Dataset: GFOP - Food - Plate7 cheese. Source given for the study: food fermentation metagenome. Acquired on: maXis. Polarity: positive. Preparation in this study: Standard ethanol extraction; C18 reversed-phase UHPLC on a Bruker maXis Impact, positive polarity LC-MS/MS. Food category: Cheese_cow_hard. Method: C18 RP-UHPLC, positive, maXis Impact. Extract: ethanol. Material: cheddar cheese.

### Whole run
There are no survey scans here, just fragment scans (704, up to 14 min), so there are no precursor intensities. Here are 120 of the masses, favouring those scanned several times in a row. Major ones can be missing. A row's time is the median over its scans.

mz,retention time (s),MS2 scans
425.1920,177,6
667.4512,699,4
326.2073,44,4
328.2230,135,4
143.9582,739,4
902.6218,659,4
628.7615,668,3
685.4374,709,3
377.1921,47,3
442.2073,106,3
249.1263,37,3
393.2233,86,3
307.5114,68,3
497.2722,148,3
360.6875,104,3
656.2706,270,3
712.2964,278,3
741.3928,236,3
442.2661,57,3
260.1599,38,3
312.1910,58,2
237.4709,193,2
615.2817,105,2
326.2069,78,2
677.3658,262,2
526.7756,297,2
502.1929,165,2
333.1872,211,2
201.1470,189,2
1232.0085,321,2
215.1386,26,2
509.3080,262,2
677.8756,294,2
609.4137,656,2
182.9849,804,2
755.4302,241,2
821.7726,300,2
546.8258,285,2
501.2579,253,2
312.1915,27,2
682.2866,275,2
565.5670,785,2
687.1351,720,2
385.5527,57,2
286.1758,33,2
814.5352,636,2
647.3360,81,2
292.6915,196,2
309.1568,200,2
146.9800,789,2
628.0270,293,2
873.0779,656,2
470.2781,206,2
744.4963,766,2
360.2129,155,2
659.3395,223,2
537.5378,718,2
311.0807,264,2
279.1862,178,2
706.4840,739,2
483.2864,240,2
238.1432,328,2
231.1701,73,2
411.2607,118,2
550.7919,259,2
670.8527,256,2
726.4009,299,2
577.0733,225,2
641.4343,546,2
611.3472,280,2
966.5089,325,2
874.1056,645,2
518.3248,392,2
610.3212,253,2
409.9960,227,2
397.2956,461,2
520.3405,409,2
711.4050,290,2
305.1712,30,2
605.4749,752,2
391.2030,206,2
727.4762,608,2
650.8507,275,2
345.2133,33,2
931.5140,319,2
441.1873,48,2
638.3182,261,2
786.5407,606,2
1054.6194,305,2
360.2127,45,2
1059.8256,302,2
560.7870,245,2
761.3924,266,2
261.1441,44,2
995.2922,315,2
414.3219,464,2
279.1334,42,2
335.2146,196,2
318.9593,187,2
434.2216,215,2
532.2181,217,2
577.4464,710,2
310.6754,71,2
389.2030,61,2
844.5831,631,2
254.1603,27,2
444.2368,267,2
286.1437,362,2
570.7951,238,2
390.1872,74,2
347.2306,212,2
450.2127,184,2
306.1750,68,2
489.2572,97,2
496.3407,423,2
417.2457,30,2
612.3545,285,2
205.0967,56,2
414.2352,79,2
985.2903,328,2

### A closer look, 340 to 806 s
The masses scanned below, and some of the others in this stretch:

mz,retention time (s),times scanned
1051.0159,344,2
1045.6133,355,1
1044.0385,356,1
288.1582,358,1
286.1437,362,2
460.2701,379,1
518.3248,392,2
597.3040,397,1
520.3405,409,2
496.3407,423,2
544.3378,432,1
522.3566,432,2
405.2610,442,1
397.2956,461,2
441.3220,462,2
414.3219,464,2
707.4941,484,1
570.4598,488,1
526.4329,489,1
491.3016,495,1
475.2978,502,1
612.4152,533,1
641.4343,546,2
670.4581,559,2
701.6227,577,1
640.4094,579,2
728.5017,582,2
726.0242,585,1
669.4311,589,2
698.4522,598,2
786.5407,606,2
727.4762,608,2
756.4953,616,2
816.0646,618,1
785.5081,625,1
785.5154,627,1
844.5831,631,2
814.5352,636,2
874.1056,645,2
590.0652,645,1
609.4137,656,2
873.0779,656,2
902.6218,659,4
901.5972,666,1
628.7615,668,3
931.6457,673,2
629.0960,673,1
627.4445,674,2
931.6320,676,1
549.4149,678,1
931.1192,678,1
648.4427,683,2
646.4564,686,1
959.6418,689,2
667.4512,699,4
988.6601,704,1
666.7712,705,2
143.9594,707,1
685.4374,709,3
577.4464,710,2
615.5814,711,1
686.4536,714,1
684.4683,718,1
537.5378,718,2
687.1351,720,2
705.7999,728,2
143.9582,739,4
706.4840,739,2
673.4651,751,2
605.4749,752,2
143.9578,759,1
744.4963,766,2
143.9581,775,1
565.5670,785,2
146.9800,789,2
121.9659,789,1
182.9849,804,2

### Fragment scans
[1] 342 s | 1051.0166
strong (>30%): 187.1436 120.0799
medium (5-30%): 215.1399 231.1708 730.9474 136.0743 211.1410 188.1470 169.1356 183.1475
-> By mass alone: 120.0799 C8H10N+. No confident formula. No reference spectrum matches.

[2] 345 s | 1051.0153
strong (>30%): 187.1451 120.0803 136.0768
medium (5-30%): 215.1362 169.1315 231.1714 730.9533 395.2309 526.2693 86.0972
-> By mass alone: 120.0803 C8H10N+, 86.0972 C5H12N+. No confident formula. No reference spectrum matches.

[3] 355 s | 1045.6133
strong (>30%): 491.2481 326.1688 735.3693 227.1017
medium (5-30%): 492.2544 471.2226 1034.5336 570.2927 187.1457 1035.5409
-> No confident formula. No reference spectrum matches.

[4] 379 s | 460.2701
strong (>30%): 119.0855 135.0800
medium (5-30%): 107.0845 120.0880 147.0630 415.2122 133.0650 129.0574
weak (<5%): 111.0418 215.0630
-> By mass alone: 119.0855 C9H11+, 107.0845 C8H11+. No confident formula. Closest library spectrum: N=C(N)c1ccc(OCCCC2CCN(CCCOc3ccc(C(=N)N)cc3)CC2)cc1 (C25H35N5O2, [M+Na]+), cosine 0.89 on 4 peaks; too weak to name it.

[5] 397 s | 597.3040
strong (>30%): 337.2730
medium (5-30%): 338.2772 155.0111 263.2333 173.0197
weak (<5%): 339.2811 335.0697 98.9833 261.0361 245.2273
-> Tentatively the lipid LPI 18:2 (C27H49O12P, [M+H]+). Estimated probability 0.67.
Peak assignments:
173.0197 C3H10O6P+
337.2730 C21H37O3+

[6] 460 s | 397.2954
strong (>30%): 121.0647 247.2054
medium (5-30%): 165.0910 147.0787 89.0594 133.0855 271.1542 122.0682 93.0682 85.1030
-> Likely formula C23H40O5 ([M+H]+, ion C23H41O5+). Estimated probability 0.95.
Peak assignments:
121.0647 C8H9O+
165.0910 C10H13O2+
247.2054 C17H27O+
271.1542 C14H23O5+
Candidates for C23H40O5 [M+H]+, with the chance of each:
CCCCCCC(C)(C)c1ccc(OCCOCCOCCOCCO)cc1 (0.25)
nonoxynol 4, CCCCCCCCCc1ccc(OCCOCCOCCOCCO)cc1 (0.19)
other (0.56)

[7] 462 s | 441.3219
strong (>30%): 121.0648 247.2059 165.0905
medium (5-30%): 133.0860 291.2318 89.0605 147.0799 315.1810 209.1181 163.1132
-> Tentatively CCCCCCCCCc1ccc(OCCOCCOCCOCCOCCO)cc1 or a related isomer (C25H44O6, [M+H]+). Estimated probability 0.52.
Peak assignments:
121.0648 C8H9O+
147.0799 C10H11O+
165.0905 C10H13O2+
247.2059 C17H27O+
291.2318 C19H31O2+
315.1810 C16H27O6+
Candidates for C25H44O6 [M+H]+, with the chance of each:
CCCCCCCCCc1ccc(OCCOCCOCCOCCOCCO)cc1 (0.21)
CCCCCCC(C)(C)c1ccc(OCCOCCOCCOCCOCCO)cc1 (0.09)
CCC(C)CCC(CC)c1ccc(OCCOCCOCCOCCOCCO)cc1 (0.04)
other (0.66)

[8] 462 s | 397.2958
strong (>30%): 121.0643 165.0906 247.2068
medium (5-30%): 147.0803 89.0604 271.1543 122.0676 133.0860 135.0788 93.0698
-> Likely formula C23H40O5 ([M+H]+, ion C23H41O5+). Estimated probability 0.96.
Peak assignments:
93.0698 C7H9+
121.0643 C8H9O+
147.0803 C10H11O+
165.0906 C10H13O2+
271.1543 C14H23O5+
Candidates for C23H40O5 [M+H]+, with the chance of each:
CCCCCCC(C)(C)c1ccc(OCCOCCOCCOCCO)cc1 (0.25)
nonoxynol 4, CCCCCCCCCc1ccc(OCCOCCOCCOCCO)cc1 (0.19)
other (0.56)

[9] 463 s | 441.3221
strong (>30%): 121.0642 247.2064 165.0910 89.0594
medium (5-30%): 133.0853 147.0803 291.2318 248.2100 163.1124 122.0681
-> Tentatively CCCCCCCCCc1ccc(OCCOCCOCCOCCOCCO)cc1 or a related isomer (C25H44O6, [M+H]+). Estimated probability 0.52. Class: Phenol ethers.
Peak assignments:
121.0642 C8H9O+
147.0803 C10H11O+
165.0910 C10H13O2+
247.2064 C17H27O+
291.2318 C19H31O2+
Candidates for C25H44O6 [M+H]+, with the chance of each:
CCCCCCCCCc1ccc(OCCOCCOCCOCCOCCO)cc1 (0.21)
CCCCCCC(C)(C)c1ccc(OCCOCCOCCOCCOCCO)cc1 (0.09)
CCC(C)CCC(CC)c1ccc(OCCOCCOCCOCCOCCO)cc1 (0.04)
other (0.66)

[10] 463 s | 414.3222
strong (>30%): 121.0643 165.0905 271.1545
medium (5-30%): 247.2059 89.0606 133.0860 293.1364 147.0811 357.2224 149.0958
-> Comes out with scan 6, and together they fit one molecule, C23H40O5, as [M+H]+ there and [M+NH4]+ here. That would make the ion C23H44NO5+.
Peak assignments:
121.0643 C8H9O+
149.0958 C10H13O+
165.0905 C10H13O2+
271.1545 C14H23O5+

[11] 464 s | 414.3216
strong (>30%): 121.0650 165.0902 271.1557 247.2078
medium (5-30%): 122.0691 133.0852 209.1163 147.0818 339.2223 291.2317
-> Elutes with scan 6, and together they fit one molecule, C23H40O5, as [M+H]+ there and [M+NH4]+ here. That would make the ion C23H44NO5+.
Peak assignments:
121.0650 C8H9O+
165.0902 C10H13O2+
209.1163 C12H17O3+

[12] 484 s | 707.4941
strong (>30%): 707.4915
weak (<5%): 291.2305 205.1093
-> Tentative composition C35H72NaO12+. Another ion of the same compound would help confirm this. Estimated probability 0.58.
Peak assignments:
291.2305 C19H31O2+
707.4915 C35H72NaO12+ (precursor)

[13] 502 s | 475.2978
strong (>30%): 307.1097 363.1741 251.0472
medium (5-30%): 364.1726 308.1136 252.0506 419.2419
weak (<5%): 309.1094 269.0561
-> Likely formula C28H43O4P ([M+H]+, ion C28H44O4P+). Estimated probability 0.90.
Peak assignments:
307.1097 C16H20O4P+

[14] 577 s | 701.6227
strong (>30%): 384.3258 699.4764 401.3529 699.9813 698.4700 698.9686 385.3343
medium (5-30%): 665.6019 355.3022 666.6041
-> Tentative composition C44H81N2O4+. Estimated probability 0.64.
Peak assignments:
384.3258 C26H42NO+
385.3343 C26H43NO+•
401.3529 C26H45N2O+
666.6041 C44H78N2O2+•

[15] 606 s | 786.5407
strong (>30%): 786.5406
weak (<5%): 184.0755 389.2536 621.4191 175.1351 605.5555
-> Tentative composition C46H77NO7P+. This scan alone may not settle the call. Estimated probability 0.72.
Peak assignments:
175.1351 C12H17N+•
184.0755 C12H10NO+
786.5406 C46H77NO7P+ (precursor)

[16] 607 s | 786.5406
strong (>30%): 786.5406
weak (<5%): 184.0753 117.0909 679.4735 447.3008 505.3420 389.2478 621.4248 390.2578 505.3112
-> Tentative composition C46H77NO7P+. This scan alone may not settle the call. Estimated probability 0.72.
Peak assignments:
117.0909 C6H13O2+
184.0753 C12H10NO+
389.2478 C27H33O2+
447.3008 C27H44O3P+
505.3420 C30H50O4P+
679.4735 C42H66NO4P+•
786.5406 C46H77NO7P+ (precursor)

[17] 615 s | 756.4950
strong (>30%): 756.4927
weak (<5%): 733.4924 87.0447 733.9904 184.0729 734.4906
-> Tentative composition C44H71NO7P+. This scan alone may not settle the call.

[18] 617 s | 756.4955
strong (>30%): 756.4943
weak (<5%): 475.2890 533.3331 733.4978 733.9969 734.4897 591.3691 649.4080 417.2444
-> Tentative composition C44H71NO7P+. This scan alone may not settle the call.

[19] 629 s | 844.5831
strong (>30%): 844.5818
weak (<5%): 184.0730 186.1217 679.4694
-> Tentative composition C47H84NNaO8P+. This scan alone may not settle the call. Estimated probability 0.80.

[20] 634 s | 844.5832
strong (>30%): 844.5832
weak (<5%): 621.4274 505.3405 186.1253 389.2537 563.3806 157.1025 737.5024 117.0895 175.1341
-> Tentative composition C47H84NNaO8P+.
Peak assignments:
175.1341 C12H17N+•
186.1253 C11H17NNa+
563.3806 C31H57NaO5P+
737.5024 C40H75NaO8P+
844.5832 C47H84NNaO8P+ (precursor)

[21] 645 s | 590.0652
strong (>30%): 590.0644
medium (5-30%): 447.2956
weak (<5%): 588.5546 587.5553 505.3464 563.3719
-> Reads as inorganic or metal-containing ion. This scan alone may not settle the call. Estimated probability 0.53.

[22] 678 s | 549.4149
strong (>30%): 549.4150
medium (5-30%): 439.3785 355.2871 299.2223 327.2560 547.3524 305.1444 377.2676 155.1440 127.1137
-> Tentative composition C31H58NaO6+. This scan alone may not settle the call.

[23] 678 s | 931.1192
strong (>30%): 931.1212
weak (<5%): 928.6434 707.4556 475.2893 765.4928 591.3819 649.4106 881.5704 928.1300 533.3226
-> No confident formula. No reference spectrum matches.

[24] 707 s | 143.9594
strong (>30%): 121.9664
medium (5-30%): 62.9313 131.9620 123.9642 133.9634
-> Reads as inorganic or metal-containing ion. Estimated probability 0.80.

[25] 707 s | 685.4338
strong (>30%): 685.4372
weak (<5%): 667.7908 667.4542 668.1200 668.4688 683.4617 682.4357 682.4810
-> Tentative composition C42H63NaO4P+. Another ion of the same compound would help confirm this.

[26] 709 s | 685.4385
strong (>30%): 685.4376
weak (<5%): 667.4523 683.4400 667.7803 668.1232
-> Tentative composition C42H63NaO4P+. Another ion of the same compound would help confirm this.

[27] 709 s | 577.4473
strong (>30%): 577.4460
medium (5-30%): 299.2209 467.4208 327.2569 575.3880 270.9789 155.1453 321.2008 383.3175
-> The ion is C33H62NaO6+. This scan alone may not settle the call.

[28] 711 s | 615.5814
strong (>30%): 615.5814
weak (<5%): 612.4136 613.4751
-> The ion is C38H76N2NaO2+. Another ion of the same compound would help confirm this.

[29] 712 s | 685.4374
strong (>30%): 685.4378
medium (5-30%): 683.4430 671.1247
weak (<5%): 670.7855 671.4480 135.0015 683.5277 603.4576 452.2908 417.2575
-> Tentative composition C42H63NaO4P+. Another ion of the same compound would help confirm this.

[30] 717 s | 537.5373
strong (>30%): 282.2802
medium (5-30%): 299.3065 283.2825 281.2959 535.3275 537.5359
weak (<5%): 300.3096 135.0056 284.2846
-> Tentative composition C34H69N2O2+. This scan alone may not settle the call.

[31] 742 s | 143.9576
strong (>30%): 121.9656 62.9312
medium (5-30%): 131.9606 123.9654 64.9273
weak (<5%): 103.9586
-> Reads as inorganic or metal-containing ion. Estimated probability 0.80.

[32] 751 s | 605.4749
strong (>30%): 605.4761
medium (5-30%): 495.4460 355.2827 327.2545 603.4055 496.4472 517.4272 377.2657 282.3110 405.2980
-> Tentative composition C35H66NaO6+. This scan alone may not settle the call.

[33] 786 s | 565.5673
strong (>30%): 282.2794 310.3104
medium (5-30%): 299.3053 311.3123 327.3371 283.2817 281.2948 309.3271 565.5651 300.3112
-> Tentatively N-[2-(hexadecanoylamino)ethyl]octadecanamide, CCCCCCCCCCCCCCCCCC(=O)NCCNC(=O)CCCCCCCCCCCCCCC or a related isomer (C36H72N2O2, [M+H]+). Estimated probability 0.58.
Peak assignments:
281.2948 C18H37N2+
282.2794 C18H36NO+
299.3053 C18H39N2O+
309.3271 C20H41N2+
310.3104 C20H40NO+
327.3371 C20H43N2O+
565.5651 C36H73N2O2+ (precursor)

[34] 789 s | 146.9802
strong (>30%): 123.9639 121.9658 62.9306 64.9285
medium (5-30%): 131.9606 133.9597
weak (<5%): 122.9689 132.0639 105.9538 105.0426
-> Reads as inorganic or metal-containing ion. Estimated probability 0.80.

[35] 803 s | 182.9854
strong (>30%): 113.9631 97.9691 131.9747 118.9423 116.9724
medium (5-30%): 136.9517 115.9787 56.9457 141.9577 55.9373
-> Reads as inorganic or metal-containing ion. Estimated probability 0.80.

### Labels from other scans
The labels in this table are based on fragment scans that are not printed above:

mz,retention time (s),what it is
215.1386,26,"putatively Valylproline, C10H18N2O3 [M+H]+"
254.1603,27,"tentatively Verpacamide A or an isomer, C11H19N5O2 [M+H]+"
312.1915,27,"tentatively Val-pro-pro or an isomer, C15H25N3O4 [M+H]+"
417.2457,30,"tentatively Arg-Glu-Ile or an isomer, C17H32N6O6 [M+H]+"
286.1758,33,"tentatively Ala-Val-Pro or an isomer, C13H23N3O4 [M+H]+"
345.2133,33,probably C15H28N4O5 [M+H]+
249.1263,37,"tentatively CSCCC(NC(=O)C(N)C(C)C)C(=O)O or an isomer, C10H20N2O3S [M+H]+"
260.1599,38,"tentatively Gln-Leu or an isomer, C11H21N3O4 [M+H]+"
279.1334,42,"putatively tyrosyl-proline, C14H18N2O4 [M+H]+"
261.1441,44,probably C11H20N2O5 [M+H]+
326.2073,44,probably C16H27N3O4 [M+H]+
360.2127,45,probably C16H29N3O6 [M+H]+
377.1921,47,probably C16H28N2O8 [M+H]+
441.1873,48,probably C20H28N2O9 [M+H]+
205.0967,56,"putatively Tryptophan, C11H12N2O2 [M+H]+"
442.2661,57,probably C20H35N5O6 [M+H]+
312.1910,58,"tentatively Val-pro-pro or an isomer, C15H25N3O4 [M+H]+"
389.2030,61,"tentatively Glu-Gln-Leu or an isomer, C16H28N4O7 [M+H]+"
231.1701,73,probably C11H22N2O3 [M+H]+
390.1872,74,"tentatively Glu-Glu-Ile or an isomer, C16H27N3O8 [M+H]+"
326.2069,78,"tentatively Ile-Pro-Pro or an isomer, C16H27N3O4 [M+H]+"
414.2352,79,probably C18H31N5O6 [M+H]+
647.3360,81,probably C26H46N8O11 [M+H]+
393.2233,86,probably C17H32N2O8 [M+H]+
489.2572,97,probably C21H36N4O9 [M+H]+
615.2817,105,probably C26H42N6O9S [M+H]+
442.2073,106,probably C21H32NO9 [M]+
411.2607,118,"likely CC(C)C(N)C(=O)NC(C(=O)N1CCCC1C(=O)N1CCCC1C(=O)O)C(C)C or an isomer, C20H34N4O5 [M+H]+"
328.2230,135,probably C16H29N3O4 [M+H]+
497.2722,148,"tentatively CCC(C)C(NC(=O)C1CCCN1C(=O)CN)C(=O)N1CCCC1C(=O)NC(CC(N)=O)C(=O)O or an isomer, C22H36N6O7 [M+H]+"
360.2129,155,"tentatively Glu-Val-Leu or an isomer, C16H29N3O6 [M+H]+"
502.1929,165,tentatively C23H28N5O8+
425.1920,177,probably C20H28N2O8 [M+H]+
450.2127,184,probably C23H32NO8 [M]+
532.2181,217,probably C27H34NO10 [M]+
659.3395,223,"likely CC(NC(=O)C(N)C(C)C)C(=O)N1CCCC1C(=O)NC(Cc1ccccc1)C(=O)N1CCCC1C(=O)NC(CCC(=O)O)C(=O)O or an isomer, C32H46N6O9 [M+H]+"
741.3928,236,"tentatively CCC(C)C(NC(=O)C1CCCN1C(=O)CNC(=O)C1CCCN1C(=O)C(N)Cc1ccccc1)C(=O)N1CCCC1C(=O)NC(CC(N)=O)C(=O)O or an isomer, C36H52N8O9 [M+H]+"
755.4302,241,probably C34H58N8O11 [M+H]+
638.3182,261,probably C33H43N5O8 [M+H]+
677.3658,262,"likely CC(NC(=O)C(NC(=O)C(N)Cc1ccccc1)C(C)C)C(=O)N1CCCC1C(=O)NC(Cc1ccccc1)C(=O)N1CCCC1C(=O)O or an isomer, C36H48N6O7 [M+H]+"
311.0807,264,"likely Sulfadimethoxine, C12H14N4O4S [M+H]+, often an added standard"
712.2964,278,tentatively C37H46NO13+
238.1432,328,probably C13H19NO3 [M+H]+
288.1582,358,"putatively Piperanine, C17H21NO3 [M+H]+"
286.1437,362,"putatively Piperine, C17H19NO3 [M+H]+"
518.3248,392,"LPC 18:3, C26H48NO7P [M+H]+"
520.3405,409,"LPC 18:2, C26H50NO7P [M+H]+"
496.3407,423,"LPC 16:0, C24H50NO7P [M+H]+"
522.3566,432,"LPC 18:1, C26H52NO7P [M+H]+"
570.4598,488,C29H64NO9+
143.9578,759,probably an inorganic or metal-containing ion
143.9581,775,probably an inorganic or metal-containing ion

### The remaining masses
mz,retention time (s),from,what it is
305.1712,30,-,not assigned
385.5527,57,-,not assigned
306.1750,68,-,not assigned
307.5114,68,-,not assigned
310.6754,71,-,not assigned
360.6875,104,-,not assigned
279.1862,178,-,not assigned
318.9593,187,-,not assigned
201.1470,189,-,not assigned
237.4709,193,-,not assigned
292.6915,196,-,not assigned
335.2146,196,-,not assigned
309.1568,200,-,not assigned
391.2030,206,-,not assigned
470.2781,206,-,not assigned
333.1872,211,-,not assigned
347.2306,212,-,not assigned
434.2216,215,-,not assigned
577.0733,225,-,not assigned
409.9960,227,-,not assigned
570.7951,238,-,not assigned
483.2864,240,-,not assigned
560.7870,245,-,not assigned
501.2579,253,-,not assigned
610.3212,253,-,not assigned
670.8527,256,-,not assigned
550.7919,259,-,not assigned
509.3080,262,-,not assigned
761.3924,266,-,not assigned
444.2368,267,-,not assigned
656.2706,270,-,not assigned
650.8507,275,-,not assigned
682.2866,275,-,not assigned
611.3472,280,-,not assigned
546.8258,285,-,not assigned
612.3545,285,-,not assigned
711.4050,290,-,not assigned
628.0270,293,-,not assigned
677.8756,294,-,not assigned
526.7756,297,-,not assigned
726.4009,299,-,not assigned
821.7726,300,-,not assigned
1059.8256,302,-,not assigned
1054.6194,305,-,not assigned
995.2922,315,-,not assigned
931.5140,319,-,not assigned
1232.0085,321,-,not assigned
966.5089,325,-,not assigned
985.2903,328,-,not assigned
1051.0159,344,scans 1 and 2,not assigned
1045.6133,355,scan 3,not assigned
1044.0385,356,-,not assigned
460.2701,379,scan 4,not assigned
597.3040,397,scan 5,"tentatively LPI 18:2, C27H49O12P [M+H]+"
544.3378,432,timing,probably [M+Na]+ of the molecule that gives 522.3566 (LPC 18:1)
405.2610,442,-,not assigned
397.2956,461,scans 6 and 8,probably C23H40O5 [M+H]+
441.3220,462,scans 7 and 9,"tentatively CCCCCCCCCc1ccc(OCCOCCOCCOCCOCCO)cc1 or an isomer, C25H44O6 [M+H]+, usually a lab contaminant"
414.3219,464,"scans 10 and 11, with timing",probably [M+NH4]+ of the molecule that gives 397.2956 (C23H40O5)
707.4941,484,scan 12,tentatively C35H72NaO12+
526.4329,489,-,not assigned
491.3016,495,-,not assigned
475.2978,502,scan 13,probably C28H43O4P [M+H]+
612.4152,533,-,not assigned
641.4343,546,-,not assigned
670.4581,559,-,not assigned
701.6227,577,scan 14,tentatively C44H81N2O4+
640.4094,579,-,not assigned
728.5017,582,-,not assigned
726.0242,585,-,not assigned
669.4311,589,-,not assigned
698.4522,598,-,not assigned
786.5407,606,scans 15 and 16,tentatively C46H77NO7P+
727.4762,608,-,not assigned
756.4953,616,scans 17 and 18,tentatively C44H71NO7P+
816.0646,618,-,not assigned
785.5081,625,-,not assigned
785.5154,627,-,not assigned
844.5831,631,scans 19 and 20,tentatively C47H84NNaO8P+
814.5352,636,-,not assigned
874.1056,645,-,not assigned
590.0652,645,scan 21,probably an inorganic or metal-containing ion
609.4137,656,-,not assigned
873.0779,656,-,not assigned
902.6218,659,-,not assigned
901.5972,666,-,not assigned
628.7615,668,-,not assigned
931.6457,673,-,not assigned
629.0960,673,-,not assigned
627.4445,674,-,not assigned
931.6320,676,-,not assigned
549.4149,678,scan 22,tentatively C31H58NaO6+
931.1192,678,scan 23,not assigned
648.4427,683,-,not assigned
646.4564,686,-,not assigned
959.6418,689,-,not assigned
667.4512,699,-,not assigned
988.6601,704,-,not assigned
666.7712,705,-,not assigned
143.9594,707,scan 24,probably an inorganic or metal-containing ion
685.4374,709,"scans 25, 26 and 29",tentatively C42H63NaO4P+
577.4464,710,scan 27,probably C33H62NaO6+
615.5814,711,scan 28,probably C38H76N2NaO2+
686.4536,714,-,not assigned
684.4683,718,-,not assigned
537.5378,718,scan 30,tentatively C34H69N2O2+
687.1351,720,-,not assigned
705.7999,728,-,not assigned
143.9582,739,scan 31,probably an inorganic or metal-containing ion
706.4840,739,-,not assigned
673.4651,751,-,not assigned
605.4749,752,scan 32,tentatively C35H66NaO6+
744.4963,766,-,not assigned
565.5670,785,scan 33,"tentatively N-[2-(hexadecanoylamino)ethyl]octadecanamide or an isomer, C36H72N2O2 [M+H]+, usually a lab contaminant"
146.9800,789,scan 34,probably an inorganic or metal-containing ion
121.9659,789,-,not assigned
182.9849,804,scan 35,probably an inorganic or metal-containing ion

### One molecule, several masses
- At 432 s, 2 masses probably come from one molecule, LPC 18:1 (C26H52NO7P): 522.3566 [M+H]+ and 544.3378 [M+Na]+.
- At 461 s, 2 masses probably come from one molecule, C23H40O5: 397.2956 [M+H]+ and 414.3219 [M+NH4]+.